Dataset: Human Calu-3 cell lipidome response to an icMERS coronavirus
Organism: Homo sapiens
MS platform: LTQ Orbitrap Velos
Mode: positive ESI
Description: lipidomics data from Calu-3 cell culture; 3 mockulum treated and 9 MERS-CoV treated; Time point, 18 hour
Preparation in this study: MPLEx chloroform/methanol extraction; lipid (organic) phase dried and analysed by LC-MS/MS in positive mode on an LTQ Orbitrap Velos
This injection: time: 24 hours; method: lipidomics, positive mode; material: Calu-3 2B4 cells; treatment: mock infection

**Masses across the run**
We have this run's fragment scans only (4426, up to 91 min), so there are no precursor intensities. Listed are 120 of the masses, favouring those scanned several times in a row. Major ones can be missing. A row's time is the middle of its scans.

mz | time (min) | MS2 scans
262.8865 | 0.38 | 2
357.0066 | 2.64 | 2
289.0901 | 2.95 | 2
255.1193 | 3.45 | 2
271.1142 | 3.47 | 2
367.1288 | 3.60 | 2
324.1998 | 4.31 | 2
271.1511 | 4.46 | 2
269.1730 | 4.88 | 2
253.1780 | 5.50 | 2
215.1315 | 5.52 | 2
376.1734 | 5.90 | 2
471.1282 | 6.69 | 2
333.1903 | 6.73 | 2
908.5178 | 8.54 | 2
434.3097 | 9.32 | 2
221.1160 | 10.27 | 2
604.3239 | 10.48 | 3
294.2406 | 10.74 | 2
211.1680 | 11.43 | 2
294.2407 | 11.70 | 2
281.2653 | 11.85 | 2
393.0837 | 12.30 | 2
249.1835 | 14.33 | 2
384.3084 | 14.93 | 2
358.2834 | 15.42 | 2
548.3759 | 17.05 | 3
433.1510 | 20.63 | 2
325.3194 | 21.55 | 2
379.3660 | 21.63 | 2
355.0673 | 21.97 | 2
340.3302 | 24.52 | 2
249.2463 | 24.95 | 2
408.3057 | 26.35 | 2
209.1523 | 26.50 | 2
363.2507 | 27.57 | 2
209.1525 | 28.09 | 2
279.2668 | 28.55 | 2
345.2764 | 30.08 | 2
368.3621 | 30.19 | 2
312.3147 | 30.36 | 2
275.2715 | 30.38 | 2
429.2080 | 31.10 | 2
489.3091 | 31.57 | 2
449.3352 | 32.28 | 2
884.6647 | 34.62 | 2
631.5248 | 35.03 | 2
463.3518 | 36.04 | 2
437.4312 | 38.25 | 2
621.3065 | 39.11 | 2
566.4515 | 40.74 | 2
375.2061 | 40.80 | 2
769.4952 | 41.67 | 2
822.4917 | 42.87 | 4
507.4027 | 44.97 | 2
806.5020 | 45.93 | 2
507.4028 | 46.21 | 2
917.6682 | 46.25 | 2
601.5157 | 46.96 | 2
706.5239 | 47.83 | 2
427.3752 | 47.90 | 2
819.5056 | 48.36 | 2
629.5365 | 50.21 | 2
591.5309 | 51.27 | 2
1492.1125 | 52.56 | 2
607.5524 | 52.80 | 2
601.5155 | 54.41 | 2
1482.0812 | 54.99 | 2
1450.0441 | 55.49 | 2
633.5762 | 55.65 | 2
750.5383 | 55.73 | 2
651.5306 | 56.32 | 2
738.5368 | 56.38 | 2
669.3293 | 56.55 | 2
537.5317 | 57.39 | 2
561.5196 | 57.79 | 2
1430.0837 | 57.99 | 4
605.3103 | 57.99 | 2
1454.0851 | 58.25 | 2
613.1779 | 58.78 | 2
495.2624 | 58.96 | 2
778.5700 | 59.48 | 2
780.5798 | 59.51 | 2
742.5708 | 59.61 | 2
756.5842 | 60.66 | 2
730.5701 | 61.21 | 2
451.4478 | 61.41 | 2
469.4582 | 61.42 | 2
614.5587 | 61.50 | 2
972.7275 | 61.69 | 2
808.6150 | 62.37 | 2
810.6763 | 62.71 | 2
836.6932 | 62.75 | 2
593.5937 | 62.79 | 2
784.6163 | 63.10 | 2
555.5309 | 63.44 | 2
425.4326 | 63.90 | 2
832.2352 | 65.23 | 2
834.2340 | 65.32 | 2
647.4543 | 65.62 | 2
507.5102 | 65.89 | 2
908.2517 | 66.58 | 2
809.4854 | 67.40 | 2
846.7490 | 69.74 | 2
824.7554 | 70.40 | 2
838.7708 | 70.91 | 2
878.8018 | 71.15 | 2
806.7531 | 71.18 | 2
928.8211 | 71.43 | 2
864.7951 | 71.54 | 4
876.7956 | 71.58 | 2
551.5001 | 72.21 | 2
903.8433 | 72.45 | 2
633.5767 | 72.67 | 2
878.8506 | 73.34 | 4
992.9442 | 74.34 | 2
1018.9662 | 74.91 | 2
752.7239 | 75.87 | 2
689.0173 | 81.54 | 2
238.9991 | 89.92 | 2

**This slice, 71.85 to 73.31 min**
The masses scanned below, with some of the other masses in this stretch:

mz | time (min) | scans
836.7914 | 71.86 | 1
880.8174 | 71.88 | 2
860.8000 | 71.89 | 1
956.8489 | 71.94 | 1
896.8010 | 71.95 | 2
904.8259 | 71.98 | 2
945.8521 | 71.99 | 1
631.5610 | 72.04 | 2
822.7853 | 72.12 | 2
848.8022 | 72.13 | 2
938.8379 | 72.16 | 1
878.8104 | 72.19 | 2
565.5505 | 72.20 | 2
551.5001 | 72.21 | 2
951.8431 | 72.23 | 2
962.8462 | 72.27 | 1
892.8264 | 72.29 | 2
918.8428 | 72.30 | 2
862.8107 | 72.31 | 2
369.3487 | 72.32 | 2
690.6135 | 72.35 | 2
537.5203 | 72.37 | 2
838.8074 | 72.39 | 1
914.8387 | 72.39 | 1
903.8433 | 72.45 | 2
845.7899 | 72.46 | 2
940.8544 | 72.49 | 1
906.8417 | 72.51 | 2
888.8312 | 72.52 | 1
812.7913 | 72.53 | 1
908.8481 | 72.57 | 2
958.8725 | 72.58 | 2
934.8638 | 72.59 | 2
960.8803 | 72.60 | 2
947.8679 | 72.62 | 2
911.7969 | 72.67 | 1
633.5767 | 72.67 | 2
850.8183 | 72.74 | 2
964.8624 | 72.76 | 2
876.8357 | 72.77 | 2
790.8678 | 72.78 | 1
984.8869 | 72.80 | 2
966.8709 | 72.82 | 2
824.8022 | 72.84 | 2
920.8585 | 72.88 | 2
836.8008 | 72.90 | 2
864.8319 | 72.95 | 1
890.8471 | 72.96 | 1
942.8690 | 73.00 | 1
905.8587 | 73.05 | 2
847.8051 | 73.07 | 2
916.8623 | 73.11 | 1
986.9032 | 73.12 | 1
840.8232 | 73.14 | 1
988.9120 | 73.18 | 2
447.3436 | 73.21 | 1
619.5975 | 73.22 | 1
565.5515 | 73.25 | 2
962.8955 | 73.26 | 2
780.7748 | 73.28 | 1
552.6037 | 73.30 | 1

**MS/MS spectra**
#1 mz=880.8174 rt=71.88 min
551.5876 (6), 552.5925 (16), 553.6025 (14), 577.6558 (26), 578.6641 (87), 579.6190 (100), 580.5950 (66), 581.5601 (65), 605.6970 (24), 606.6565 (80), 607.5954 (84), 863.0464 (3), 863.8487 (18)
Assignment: Best ion formula, uncertain: C55H108NO6+. What was isolated is the M+2 isotope of that ion.

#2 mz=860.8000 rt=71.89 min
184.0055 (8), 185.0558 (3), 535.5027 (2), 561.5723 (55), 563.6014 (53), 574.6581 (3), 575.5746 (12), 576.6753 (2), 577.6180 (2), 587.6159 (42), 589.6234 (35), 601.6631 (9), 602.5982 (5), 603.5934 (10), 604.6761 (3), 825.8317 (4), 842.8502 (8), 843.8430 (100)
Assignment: Best ion formula, uncertain: C55H106NO5+. This scan alone may not settle the call.

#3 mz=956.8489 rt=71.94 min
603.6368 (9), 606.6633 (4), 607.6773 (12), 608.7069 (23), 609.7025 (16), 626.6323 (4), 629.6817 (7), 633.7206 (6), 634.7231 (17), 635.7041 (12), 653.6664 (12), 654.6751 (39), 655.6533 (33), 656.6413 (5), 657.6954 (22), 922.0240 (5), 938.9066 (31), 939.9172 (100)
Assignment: Best ion formula, uncertain: C61H112NO6+. What was isolated is the M+2 isotope of that ion.

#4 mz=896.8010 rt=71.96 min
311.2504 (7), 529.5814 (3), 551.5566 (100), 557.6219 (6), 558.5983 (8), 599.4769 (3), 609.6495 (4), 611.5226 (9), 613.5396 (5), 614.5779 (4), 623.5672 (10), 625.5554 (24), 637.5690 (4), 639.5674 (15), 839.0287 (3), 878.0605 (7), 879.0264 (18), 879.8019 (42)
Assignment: Best ion formula, uncertain: C58H106NO5+.

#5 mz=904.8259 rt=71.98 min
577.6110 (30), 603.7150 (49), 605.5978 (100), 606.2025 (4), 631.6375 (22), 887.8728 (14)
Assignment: Best ion formula, uncertain: C57H110NO6+.

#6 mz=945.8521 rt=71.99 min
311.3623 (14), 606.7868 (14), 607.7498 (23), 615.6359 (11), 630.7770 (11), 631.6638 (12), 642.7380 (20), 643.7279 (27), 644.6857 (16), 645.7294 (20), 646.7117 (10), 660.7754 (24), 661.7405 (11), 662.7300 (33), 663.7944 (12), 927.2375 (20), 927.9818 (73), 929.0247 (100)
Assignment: Best ion formula, uncertain: C59H113N2O6+. Another ion of the same compound would help confirm this.

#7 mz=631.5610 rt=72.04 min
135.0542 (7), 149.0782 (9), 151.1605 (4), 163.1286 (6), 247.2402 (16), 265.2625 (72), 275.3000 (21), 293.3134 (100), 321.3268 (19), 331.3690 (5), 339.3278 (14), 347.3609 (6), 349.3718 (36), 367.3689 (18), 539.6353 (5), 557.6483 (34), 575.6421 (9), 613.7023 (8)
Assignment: Best ion formula, uncertain: C41H75O4+. This scan alone may not settle the call. Much of the strong signal is not assigned to this ion.

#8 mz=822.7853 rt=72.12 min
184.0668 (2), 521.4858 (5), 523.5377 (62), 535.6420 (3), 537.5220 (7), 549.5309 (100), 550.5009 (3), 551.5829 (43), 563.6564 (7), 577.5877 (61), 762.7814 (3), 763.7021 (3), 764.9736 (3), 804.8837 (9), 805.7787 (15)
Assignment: Best ion formula, uncertain: C52H104NO5+.

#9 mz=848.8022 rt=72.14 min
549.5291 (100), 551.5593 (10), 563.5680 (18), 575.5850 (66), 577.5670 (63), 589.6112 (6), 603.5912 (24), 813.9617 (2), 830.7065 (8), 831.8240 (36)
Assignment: Best ion formula, uncertain: C54H106NO5+. This scan alone may not settle the call.

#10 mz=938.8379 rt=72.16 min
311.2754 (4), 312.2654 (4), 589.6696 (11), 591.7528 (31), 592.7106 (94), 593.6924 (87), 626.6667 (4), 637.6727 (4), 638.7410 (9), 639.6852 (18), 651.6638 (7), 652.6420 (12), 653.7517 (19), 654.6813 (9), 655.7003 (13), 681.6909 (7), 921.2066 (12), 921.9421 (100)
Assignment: Best ion formula, uncertain: C61H110NO5+. What was isolated is the M+2 isotope of that ion.

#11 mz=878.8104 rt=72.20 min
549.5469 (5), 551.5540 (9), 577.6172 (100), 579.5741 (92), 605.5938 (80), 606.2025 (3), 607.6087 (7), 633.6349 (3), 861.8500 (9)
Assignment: Best ion formula, uncertain: C55H108NO6+. This scan alone may not settle the call.

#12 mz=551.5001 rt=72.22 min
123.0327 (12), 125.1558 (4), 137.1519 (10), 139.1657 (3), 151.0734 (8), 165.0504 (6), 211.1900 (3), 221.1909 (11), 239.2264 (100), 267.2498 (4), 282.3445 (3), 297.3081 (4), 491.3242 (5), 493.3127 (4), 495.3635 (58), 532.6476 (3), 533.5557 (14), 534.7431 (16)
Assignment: Composition C35H67O4+; not identified further. This scan alone may not settle the call.

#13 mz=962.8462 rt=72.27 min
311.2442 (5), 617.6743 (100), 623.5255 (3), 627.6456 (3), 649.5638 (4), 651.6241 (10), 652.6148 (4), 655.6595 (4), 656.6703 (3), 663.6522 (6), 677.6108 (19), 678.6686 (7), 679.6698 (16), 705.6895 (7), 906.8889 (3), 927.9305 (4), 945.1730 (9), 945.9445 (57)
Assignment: Best ion formula, uncertain: C63H112NO5+. Another ion of the same compound would help confirm this.

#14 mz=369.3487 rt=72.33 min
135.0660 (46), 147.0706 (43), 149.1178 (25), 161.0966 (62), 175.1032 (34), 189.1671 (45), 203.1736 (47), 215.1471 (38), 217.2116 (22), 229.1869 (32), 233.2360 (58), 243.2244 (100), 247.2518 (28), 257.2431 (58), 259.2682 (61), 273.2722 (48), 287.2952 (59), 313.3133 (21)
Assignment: Composition C27H45+; not identified further. This scan alone may not settle the call. Much of the strong signal is not assigned to this ion.

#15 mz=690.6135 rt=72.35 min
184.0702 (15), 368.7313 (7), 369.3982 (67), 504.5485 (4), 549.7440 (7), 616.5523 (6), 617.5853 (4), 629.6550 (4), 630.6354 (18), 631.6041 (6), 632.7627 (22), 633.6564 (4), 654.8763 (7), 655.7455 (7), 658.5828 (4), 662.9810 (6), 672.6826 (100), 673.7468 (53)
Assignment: Best ion formula, uncertain: C47H80NO2+.

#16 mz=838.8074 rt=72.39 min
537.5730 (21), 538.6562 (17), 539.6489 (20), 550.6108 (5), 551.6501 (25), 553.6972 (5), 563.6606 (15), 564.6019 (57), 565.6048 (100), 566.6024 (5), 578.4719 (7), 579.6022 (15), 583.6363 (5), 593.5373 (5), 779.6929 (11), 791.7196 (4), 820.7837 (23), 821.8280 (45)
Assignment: Best ion formula, uncertain: C53H106NO5+. What was isolated is the M+2 isotope of that ion.

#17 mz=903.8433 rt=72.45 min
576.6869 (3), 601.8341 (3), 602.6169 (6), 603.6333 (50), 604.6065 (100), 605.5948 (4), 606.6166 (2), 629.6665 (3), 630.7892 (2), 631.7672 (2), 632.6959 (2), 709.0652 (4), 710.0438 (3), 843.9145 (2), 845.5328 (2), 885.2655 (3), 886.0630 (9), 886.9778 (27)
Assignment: Best ion formula, uncertain: C57H111N2O5+. Another ion of the same compound would help confirm this.

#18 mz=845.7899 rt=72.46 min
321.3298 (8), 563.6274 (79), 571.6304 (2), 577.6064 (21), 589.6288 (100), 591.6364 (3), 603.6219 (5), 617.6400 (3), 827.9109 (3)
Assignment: Best ion formula, uncertain: C55H105O5+.

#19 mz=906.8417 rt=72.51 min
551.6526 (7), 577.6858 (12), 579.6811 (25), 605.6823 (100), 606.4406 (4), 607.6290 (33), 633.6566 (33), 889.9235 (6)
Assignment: Best ion formula, uncertain: C57H112NO6+.

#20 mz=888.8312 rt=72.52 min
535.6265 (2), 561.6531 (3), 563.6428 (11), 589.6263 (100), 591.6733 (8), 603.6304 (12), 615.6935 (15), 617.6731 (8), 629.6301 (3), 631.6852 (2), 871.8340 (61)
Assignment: Best ion formula, uncertain: C57H110NO5+.
Fragment ions:
- m/z 871.8340 C57H109NO4+•
- m/z 589.6263 C41H81O+

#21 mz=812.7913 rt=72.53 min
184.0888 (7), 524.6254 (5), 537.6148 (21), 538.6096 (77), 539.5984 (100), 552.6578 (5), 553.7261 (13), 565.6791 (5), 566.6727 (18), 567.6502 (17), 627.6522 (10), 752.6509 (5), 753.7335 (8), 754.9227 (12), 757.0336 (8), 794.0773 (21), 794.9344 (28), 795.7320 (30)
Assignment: Best ion formula, uncertain: C51H104NO5+. What was isolated is the M+2 isotope of that ion.

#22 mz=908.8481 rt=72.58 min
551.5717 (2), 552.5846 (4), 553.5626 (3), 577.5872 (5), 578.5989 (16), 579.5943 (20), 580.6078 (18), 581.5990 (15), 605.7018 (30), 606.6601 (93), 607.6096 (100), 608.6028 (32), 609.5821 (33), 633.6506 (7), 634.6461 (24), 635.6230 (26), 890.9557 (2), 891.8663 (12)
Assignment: Best ion formula, uncertain: C57H112NO6+. What was isolated is the M+2 isotope of that ion.

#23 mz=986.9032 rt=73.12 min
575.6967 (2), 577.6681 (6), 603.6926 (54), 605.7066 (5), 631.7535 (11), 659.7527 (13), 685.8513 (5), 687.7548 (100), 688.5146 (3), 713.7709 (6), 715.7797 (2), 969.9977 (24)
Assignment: Composition C63H120NO6+; not identified further. This scan alone may not settle the call.

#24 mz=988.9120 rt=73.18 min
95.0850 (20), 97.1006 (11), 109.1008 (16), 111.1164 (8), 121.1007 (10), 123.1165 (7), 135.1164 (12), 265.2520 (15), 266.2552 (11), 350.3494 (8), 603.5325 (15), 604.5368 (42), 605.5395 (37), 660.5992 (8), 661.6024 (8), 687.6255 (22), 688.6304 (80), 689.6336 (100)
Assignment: Best ion formula, uncertain: C63H120NO6+. What was isolated is the M+2 isotope of that ion.

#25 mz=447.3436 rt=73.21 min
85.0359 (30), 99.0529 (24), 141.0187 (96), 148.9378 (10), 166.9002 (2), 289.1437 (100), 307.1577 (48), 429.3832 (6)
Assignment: Best ion formula, uncertain: C28H47O4+. This scan alone may not settle the call. Much of the strong signal is not assigned to this ion.

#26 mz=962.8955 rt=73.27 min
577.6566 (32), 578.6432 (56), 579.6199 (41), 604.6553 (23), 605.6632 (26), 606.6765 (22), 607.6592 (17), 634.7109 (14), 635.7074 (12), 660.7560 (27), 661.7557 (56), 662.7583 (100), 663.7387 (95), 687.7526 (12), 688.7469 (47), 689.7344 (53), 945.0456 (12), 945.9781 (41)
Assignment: Best ion formula, uncertain: C61H118NO6+. What was isolated is the M+2 isotope of that ion.

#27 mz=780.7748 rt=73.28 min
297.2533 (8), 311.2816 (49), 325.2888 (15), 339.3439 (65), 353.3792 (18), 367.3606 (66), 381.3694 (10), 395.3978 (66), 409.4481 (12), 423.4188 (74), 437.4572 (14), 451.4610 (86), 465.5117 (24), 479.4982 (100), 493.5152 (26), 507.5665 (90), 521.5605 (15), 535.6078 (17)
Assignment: Best ion formula, uncertain: C50H102NO4+. This scan alone may not settle the call.

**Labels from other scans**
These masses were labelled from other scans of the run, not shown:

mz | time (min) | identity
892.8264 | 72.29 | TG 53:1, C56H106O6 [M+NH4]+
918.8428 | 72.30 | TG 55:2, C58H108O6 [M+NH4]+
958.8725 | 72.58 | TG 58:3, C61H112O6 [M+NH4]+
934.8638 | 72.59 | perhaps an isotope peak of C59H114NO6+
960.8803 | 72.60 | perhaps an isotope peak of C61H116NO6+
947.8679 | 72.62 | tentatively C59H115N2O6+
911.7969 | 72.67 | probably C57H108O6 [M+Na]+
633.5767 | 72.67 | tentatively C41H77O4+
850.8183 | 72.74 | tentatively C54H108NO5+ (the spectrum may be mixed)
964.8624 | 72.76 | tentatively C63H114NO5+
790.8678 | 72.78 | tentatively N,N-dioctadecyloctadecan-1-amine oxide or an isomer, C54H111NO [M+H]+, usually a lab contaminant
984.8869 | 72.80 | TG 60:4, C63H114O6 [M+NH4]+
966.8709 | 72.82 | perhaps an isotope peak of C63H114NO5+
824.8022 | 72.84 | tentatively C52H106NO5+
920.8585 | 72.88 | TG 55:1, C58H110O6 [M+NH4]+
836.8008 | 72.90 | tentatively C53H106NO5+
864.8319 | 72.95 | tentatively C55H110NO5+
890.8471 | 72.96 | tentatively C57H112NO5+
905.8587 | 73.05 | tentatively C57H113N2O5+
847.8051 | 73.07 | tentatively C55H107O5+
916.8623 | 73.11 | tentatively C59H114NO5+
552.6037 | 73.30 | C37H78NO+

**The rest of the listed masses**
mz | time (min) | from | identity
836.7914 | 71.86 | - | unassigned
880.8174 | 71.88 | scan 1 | perhaps an isotope peak of C55H108NO6+
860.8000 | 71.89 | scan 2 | tentatively C55H106NO5+
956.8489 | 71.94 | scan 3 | perhaps an isotope peak of C61H112NO6+
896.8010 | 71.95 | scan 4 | tentatively C58H106NO5+
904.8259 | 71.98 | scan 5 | tentatively C57H110NO6+
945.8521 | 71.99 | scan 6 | tentatively C59H113N2O6+
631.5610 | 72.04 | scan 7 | tentatively C41H75O4+ (the spectrum may be mixed)
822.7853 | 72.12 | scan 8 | tentatively C52H104NO5+
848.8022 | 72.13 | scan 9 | tentatively C54H106NO5+
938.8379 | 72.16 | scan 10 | perhaps an isotope peak of C61H110NO5+
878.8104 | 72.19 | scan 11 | tentatively C55H108NO6+
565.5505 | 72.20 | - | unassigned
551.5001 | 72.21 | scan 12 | probably C35H67O4+
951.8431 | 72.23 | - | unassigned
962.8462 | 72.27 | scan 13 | tentatively C63H112NO5+
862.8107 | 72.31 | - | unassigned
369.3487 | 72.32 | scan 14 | probably C27H45+ (the spectrum may be mixed)
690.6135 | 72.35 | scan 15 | tentatively C47H80NO2+
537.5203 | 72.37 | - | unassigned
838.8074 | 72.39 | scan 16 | perhaps an isotope peak of C53H106NO5+
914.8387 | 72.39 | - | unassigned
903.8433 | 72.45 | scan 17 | tentatively C57H111N2O5+
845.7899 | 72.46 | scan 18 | tentatively C55H105O5+
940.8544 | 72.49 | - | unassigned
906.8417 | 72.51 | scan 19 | tentatively C57H112NO6+
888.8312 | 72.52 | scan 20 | tentatively C57H110NO5+
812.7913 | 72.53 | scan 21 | perhaps an isotope peak of C51H104NO5+
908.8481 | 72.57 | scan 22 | perhaps an isotope peak of C57H112NO6+
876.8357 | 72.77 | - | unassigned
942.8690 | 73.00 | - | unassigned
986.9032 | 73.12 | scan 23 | probably C63H120NO6+
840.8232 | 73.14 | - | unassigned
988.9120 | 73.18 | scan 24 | perhaps an isotope peak of C63H120NO6+
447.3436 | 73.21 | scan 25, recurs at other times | tentatively C28H47O4+ (the spectrum may be mixed) (perhaps background, or a peak's tail)
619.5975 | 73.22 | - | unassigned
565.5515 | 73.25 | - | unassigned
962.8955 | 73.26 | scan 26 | perhaps an isotope peak of C61H118NO6+
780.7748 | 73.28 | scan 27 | tentatively C50H102NO4+